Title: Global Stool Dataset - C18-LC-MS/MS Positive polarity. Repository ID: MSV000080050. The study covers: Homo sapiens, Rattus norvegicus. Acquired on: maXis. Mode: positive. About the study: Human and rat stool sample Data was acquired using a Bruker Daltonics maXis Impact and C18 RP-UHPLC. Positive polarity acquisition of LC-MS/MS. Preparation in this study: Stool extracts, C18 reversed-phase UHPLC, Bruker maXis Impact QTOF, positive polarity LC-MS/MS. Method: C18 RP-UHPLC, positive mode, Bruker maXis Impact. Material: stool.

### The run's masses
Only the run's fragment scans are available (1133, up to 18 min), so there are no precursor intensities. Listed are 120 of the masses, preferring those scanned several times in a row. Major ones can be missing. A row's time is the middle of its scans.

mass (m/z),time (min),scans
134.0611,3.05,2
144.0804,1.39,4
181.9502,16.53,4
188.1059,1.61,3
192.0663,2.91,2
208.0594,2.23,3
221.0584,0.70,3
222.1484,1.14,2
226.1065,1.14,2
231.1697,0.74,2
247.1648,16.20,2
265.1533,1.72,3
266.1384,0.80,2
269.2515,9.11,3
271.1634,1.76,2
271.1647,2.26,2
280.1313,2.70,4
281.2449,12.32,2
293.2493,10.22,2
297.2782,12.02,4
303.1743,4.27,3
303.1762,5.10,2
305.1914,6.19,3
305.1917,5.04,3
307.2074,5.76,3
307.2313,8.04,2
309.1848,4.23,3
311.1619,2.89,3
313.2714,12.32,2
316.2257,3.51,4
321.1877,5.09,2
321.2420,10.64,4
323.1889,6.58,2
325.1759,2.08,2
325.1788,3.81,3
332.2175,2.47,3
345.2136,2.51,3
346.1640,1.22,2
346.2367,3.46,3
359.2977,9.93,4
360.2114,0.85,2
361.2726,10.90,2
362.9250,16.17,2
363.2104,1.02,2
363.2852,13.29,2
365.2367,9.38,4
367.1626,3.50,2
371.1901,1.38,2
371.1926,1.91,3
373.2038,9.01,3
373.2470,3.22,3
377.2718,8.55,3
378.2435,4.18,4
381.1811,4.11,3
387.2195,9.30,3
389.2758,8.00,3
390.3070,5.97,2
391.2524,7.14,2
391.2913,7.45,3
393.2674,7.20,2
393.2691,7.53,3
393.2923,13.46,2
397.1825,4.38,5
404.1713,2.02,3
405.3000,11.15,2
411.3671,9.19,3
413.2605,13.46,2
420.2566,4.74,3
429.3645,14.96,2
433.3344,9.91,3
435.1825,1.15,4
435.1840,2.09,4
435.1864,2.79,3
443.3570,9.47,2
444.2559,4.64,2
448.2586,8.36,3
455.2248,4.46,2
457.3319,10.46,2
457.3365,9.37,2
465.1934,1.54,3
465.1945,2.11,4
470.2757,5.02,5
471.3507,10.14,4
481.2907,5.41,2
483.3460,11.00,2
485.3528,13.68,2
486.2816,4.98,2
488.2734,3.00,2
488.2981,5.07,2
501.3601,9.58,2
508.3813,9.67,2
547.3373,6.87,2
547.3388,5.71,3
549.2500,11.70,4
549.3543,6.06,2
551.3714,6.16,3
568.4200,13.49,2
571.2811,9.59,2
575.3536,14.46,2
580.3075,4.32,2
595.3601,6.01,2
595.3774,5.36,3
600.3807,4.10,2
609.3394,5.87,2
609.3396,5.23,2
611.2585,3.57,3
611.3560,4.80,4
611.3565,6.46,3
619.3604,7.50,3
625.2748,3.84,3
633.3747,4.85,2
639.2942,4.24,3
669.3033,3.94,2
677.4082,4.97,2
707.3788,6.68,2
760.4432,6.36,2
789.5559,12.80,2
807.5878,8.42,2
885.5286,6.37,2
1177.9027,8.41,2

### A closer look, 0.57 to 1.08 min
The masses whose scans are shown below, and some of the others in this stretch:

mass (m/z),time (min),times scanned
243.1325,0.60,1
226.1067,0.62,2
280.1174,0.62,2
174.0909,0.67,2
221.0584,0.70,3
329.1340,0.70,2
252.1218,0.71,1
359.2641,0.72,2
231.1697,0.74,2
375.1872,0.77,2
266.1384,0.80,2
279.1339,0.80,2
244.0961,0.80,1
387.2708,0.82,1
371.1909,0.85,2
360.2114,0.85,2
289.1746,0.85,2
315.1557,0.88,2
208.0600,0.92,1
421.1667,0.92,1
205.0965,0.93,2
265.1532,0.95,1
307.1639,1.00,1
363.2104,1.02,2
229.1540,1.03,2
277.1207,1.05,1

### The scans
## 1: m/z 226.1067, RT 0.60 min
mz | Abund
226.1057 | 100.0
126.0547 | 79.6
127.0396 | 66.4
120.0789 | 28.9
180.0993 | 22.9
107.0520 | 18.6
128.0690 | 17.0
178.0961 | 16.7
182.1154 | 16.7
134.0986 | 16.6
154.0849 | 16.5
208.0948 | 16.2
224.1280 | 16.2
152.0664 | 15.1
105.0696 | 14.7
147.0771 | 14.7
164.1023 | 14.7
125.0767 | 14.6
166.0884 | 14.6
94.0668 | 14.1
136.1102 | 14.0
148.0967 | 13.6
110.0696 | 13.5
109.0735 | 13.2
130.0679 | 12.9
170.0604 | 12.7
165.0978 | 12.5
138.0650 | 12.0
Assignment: C11H16NO4+; most likely C11H15NO4 as [M+H]+. No structure assigned.

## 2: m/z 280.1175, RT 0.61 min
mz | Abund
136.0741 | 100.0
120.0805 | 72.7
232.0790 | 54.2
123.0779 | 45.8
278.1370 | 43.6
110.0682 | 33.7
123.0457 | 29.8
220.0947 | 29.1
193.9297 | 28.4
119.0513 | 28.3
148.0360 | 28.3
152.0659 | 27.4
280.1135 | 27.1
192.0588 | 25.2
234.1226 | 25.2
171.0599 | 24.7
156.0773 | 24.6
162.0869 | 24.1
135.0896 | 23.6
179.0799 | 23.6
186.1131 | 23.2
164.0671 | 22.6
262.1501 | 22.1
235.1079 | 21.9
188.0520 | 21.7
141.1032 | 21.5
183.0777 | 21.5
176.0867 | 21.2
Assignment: Ion formula probably C14H18NO5+. Some main peaks are unassigned, so the spectrum may be mixed.

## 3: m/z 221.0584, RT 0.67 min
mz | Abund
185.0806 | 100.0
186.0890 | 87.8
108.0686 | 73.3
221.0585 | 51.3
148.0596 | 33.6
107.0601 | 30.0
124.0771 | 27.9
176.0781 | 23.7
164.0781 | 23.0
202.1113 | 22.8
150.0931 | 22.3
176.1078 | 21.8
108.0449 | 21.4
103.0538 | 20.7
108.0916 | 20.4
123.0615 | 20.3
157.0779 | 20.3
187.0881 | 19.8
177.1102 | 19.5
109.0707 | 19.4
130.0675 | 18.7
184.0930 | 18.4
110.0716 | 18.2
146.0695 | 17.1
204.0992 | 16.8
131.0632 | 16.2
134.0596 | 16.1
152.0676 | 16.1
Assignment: C10H10ClN4+; most likely C10H9ClN4 as [M+H]+. No structure assigned. Some main peaks are unassigned, so the spectrum may be mixed.

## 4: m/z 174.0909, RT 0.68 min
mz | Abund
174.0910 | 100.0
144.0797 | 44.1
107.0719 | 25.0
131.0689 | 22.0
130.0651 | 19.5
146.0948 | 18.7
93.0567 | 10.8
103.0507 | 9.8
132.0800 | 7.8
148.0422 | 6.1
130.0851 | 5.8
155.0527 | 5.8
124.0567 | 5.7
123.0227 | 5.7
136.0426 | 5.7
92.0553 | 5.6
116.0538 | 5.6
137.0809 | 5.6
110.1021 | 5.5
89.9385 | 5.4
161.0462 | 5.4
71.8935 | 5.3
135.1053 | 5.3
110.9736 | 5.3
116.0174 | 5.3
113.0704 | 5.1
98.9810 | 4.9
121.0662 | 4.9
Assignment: C11H12NO+; most likely C11H11NO as [M+H]+. No structure assigned.

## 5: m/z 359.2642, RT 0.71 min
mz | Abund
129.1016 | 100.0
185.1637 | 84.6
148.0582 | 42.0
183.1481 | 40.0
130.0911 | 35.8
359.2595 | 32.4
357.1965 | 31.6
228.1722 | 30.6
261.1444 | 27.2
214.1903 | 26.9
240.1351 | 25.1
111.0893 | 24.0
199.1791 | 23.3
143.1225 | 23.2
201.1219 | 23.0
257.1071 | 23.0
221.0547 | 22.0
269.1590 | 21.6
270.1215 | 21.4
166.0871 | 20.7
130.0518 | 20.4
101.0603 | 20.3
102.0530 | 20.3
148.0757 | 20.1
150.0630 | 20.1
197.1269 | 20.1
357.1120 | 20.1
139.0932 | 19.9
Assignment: Ion formula probably C17H35N4O4+. A better scan would help confirm this. Confidence 0.78.
Fragment ions: 101.0603 C5H9O2+ | 129.1016 C6H13N2O+ | 148.0757 C9H10NO+ | 166.0871 C9H12NO2+ | 183.1481 C10H19N2O+ | 185.1637 C10H21N2O+ | 197.1269 C10H17N2O2+ | 199.1791 C11H23N2O+ | 201.1219 C9H17N2O3+ | 214.1903 C11H24N3O+
Structure candidates for C17H34N4O4 [M+H]+, most likely first: Lys-Val-Leu, CC(C)CC(NC(=O)C(NC(=O)C(N)CCCCN)C(C)C)C(=O)O (19%) | Val-Lys-Leu, CC(C)CC(NC(=O)C(CCCCN)NC(=O)C(N)C(C)C)C(=O)O (8%) | Lys-Val-Ile, CCC(C)C(NC(=O)C(NC(=O)C(N)CCCCN)C(C)C)C(=O)O (7%) | Val-Lys-Ile, CCC(C)C(NC(=O)C(CCCCN)NC(=O)C(N)C(C)C)C(=O)O (3%) | not listed (63%)

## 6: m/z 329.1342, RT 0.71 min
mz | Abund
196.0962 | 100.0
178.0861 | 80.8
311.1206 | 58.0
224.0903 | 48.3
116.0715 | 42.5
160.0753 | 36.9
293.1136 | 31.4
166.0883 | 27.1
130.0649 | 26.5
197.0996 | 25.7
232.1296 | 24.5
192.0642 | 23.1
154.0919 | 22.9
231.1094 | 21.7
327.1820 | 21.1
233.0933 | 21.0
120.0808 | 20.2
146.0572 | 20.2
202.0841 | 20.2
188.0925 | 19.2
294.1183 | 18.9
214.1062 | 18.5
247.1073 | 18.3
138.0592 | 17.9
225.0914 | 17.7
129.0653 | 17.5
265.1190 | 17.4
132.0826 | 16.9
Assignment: Ion formula probably C14H21N2O7+. Confidence 0.83.
Fragment ions: 116.0715 C5H10NO2+ | 120.0808 C8H10N+ | 129.0653 C5H9N2O2+ | 130.0649 C9H8N+ | 160.0753 C10H10NO+ | 178.0861 C10H12NO2+ | 188.0925 C8H14NO4+ | 192.0642 C10H10NO3+ | 196.0962 C10H14NO3+ | 202.0841 C12H12NO2+ | 214.1062 C10H16NO4+ | 224.0903 C11H14NO4+ | 233.0933 C12H13N2O3+ | 247.1073 C13H15N2O3+ | 265.1190 C13H17N2O4+ (loss of CH2O2 + H2O) | 293.1136 C14H17N2O5+ (loss of 2 H2O) | 311.1206 C14H19N2O6+ (loss of H2O)

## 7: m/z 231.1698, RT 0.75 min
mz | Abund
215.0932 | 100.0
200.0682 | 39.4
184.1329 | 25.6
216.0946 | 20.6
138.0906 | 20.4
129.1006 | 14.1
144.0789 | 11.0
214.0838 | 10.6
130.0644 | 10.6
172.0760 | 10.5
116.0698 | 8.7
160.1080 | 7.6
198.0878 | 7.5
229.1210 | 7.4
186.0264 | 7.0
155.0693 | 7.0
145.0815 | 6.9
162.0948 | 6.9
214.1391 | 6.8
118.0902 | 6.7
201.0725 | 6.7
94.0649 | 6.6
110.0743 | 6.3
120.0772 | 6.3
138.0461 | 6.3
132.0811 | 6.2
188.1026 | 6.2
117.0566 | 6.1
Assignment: Ion formula probably C11H23N2O3+. Some main peaks are unassigned, so the spectrum may be mixed.

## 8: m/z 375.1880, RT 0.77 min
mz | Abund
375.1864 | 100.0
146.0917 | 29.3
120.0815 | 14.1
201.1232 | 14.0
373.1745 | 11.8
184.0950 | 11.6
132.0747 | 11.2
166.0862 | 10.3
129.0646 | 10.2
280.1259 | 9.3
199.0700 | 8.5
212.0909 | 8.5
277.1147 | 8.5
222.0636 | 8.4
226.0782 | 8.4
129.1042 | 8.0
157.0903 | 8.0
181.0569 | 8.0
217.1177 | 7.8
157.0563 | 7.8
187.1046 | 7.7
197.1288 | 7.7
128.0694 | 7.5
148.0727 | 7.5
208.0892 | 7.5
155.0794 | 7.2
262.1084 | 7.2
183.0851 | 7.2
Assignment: C15H27N4O7+; most likely C15H26N4O7 as [M+H]+. No structure assigned. A better scan would help confirm this. Confidence 0.83.
Fragment ions: 120.0815 C8H10N+ | 128.0694 C6H10NO2+ | 129.0646 C5H9N2O2+ | 146.0917 C5H12N3O2+ | 166.0862 C9H12NO2+ | 183.0851 C6H15O6+ | 197.1288 C10H17N2O2+ | 199.0700 C8H11N2O4+ | 201.1232 C9H17N2O3+ | 212.0909 C10H14NO4+ | 217.1177 C9H17N2O4+ | 262.1084 C14H16NO4+ | 277.1147 C9H17N4O6+ (loss of C6H10O) | 375.1864 precursor
Structure candidates for C15H26N4O7 [M+H]+, most likely first: Asn-Glu-Leu, CC(C)CC(NC(=O)C(CCC(=O)O)NC(=O)C(N)CC(N)=O)C(=O)O (11%) | Asn-Glu-Ile, CCC(C)C(NC(=O)C(CCC(=O)O)NC(=O)C(N)CC(N)=O)C(=O)O (7%) | not listed (82%)

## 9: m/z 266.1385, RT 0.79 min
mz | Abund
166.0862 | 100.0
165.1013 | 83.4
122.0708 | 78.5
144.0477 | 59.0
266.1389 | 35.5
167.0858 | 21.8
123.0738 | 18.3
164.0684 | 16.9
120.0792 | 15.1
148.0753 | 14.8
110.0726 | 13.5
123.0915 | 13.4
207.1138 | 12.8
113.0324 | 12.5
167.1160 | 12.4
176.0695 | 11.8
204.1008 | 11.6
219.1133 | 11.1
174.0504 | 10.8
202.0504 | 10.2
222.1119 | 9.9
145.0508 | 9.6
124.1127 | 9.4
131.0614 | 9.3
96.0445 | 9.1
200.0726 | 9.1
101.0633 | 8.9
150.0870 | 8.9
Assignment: Ion formula probably C14H20NO4+. Some main peaks are unassigned, so the spectrum may be mixed.

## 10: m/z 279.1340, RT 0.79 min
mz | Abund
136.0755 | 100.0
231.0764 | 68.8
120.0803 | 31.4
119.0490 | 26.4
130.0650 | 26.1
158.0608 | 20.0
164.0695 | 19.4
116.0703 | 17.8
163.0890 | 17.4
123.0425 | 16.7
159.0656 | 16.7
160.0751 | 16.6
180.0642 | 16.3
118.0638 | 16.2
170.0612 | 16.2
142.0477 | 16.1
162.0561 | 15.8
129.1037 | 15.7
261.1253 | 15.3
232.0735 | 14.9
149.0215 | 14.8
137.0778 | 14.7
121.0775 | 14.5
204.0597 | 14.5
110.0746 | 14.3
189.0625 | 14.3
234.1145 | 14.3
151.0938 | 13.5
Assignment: C14H19N2O4+; most likely C14H18N2O4 as [M+H]+. No structure assigned. Confidence 0.75. Class: Carboxylic acids and derivatives. A better scan would help confirm this.
Fragment ions: 116.0703 C5H10NO2+ | 118.0638 C8H8N+ | 119.0490 C8H7O+ | 120.0803 C8H10N+ | 123.0425 C7H7O2+ | 130.0650 C9H8N+ | 136.0755 C8H10NO+ | 158.0608 C10H8NO+ | 159.0656 C7H11O4+ | 160.0751 C10H10NO+ | 164.0695 C9H10NO2+ | 180.0642 C9H10NO3+ (loss of C5H9NO) | 231.0764 C12H11N2O3+

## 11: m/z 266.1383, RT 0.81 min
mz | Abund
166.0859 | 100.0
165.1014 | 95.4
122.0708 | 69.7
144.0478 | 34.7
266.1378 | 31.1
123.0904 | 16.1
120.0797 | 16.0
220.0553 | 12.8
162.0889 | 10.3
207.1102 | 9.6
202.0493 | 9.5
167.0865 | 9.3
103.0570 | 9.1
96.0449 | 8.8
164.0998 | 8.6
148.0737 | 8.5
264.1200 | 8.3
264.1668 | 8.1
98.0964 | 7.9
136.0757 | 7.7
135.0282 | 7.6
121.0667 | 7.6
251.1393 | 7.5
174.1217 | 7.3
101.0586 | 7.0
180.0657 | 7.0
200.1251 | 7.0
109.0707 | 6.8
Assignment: Ion formula probably C14H20NO4+. Some main peaks are unassigned, so the spectrum may be mixed.

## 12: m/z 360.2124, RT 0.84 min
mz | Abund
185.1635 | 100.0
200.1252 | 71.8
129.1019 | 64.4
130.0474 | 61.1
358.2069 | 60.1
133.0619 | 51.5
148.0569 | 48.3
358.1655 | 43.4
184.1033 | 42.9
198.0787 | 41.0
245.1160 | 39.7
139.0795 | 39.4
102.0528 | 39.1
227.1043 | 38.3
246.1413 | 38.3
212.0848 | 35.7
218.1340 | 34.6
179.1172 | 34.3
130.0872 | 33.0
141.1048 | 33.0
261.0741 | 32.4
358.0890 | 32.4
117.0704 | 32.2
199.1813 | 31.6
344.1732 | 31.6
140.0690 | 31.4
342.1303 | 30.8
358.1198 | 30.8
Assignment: Composition C16H30N3O6+; not identified further. A better scan would help confirm this.

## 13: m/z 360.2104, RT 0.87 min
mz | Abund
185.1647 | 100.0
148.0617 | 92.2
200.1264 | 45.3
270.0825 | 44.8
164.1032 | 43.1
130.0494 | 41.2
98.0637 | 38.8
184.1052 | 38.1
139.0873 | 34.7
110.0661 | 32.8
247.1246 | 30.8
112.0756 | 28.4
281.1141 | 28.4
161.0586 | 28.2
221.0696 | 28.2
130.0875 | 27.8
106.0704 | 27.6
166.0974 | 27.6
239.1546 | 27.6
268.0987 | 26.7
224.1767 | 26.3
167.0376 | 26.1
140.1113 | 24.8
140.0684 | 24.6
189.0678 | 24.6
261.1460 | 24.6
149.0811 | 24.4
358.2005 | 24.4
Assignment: Ion formula probably C16H30N3O6+. A better scan would help confirm this.

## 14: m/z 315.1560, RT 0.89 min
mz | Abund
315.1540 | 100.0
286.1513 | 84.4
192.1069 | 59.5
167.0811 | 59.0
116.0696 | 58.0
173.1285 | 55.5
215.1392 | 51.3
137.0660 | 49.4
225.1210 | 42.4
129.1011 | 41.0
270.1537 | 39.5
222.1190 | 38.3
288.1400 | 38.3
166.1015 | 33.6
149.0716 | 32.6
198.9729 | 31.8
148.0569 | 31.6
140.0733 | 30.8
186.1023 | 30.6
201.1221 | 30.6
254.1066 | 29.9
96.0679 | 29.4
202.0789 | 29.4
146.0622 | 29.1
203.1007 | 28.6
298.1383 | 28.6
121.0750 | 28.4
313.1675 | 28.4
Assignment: Ion formula probably C14H23N2O6+. This spectrum alone may not be enough to confirm it. Confidence 0.56.
Fragment ions: 116.0696 C5H10NO2+ | 121.0750 C7H9N2+ | 129.1011 C6H13N2O+ | 149.0716 C8H9N2O+ | 167.0811 C8H11N2O2+ | 173.1285 C8H17N2O2+ | 201.1221 C9H17N2O3+ | 203.1007 C8H15N2O4+ | 215.1392 C10H19N2O3+ | 315.1540 precursor

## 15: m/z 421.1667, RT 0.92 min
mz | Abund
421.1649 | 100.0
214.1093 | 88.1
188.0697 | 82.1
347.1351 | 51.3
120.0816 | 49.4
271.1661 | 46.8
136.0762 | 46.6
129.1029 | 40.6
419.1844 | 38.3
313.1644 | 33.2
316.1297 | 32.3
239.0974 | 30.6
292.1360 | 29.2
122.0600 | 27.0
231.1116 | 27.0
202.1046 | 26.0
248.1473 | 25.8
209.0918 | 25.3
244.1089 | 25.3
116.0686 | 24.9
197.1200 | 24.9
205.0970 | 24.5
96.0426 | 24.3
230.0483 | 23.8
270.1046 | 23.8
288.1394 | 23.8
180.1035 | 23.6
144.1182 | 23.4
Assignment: Low-mass fragments fit 136.0762 C8H10NO+, 129.1029 C6H13N2O+, 120.0816 C8H10N+. Often a marker: 136.0762 (tyrosine immonium), 120.0816 (phenylalanine immonium); isomers are possible. Formula: undetermined. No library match.

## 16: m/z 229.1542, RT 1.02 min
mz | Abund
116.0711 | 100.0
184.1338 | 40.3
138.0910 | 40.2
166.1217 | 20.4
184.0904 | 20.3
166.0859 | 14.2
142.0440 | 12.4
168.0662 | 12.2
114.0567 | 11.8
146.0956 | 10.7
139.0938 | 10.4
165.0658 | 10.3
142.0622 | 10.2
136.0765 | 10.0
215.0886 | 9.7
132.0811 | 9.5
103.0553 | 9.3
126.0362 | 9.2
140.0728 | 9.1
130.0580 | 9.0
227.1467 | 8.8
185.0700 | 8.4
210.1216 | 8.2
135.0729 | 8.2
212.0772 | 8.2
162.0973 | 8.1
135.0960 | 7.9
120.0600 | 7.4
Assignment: Ion formula probably C11H21N2O3+. Confidence 0.59.
Fragment ions: 103.0553 C8H7+ | 116.0711 C5H10NO2+ | 132.0811 C9H10N+ | 136.0765 C8H10NO+ | 138.0910 C8H12NO+ (loss of C3H9NO2) | 146.0956 C10H12N+ | 166.0859 C9H12NO2+ | 166.1217 C10H16NO+ (loss of CH5NO2) | 184.1338 C10H18NO2+ (loss of CH3NO)

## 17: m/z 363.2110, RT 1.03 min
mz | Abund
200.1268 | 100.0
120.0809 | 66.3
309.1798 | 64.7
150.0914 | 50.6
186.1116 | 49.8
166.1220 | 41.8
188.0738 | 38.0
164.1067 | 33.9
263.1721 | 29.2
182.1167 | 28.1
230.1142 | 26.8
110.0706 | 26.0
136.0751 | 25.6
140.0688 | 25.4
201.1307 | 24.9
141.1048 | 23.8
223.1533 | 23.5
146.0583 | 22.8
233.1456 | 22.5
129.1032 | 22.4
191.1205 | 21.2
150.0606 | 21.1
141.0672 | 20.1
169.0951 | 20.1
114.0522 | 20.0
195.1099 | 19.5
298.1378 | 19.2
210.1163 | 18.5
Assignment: Mass differences fit 3 H2O to 309.1798. Low-mass fragments fit 129.1032 C6H13N2O+, 120.0809 C8H10N+. Often a marker: 120.0809 (phenylalanine immonium); isomers are possible. Formula: undetermined. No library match.

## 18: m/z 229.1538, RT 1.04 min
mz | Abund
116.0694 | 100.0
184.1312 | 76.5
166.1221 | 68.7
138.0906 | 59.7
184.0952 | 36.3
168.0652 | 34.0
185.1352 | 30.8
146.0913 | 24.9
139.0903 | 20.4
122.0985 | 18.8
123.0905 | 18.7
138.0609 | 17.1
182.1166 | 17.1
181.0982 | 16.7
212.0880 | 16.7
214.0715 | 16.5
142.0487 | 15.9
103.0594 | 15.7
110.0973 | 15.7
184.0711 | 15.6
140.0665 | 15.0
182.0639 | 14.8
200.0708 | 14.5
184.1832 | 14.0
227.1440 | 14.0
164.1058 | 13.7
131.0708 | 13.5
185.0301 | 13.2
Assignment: Ion formula probably C11H21N2O3+. A better scan would help confirm this. Confidence 0.74.
Fragment ions: 110.0973 C7H12N+ | 116.0694 C5H10NO2+ | 123.0905 C7H11N2+ | 131.0708 C6H11O3+ (loss of C5H10N2) | 138.0906 C8H12NO+ (loss of C3H9NO2) | 142.0487 C6H8NO3+ (loss of C5H13N) | 164.1058 C10H14NO+ | 166.1221 C10H16NO+ (loss of CH5NO2) | 181.0982 C9H13N2O2+ | 182.1166 C10H16NO2+ (loss of CH5NO) | 184.0952 C9H14NO3+ (loss of C2H7N) | 184.1312 C10H18NO2+ (loss of CH3NO)

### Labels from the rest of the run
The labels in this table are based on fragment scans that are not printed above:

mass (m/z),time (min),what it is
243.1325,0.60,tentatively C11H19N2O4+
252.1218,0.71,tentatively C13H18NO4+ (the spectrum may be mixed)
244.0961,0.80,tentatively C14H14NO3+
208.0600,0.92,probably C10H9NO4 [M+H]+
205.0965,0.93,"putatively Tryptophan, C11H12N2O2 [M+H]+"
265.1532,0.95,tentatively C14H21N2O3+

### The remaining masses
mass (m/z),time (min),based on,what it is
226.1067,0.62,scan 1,probably C11H15NO4 [M+H]+
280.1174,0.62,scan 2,tentatively C14H18NO5+ (the spectrum may be mixed)
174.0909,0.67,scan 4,probably C11H11NO [M+H]+
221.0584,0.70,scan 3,probably C10H9ClN4 [M+H]+ (the spectrum may be mixed)
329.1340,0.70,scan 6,tentatively C14H21N2O7+
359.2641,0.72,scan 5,tentatively C17H35N4O4+
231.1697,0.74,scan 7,tentatively C11H23N2O3+ (the spectrum may be mixed)
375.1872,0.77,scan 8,probably C15H26N4O7 [M+H]+
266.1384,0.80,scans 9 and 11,tentatively C14H20NO4+ (the spectrum may be mixed)
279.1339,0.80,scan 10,probably C14H18N2O4 [M+H]+
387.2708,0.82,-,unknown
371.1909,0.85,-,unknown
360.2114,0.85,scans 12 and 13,probably C16H30N3O6+
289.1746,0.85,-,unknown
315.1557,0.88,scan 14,tentatively C14H23N2O6+
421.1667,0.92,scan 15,unknown
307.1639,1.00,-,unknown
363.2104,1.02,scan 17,unknown
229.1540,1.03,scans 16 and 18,tentatively C11H21N2O3+
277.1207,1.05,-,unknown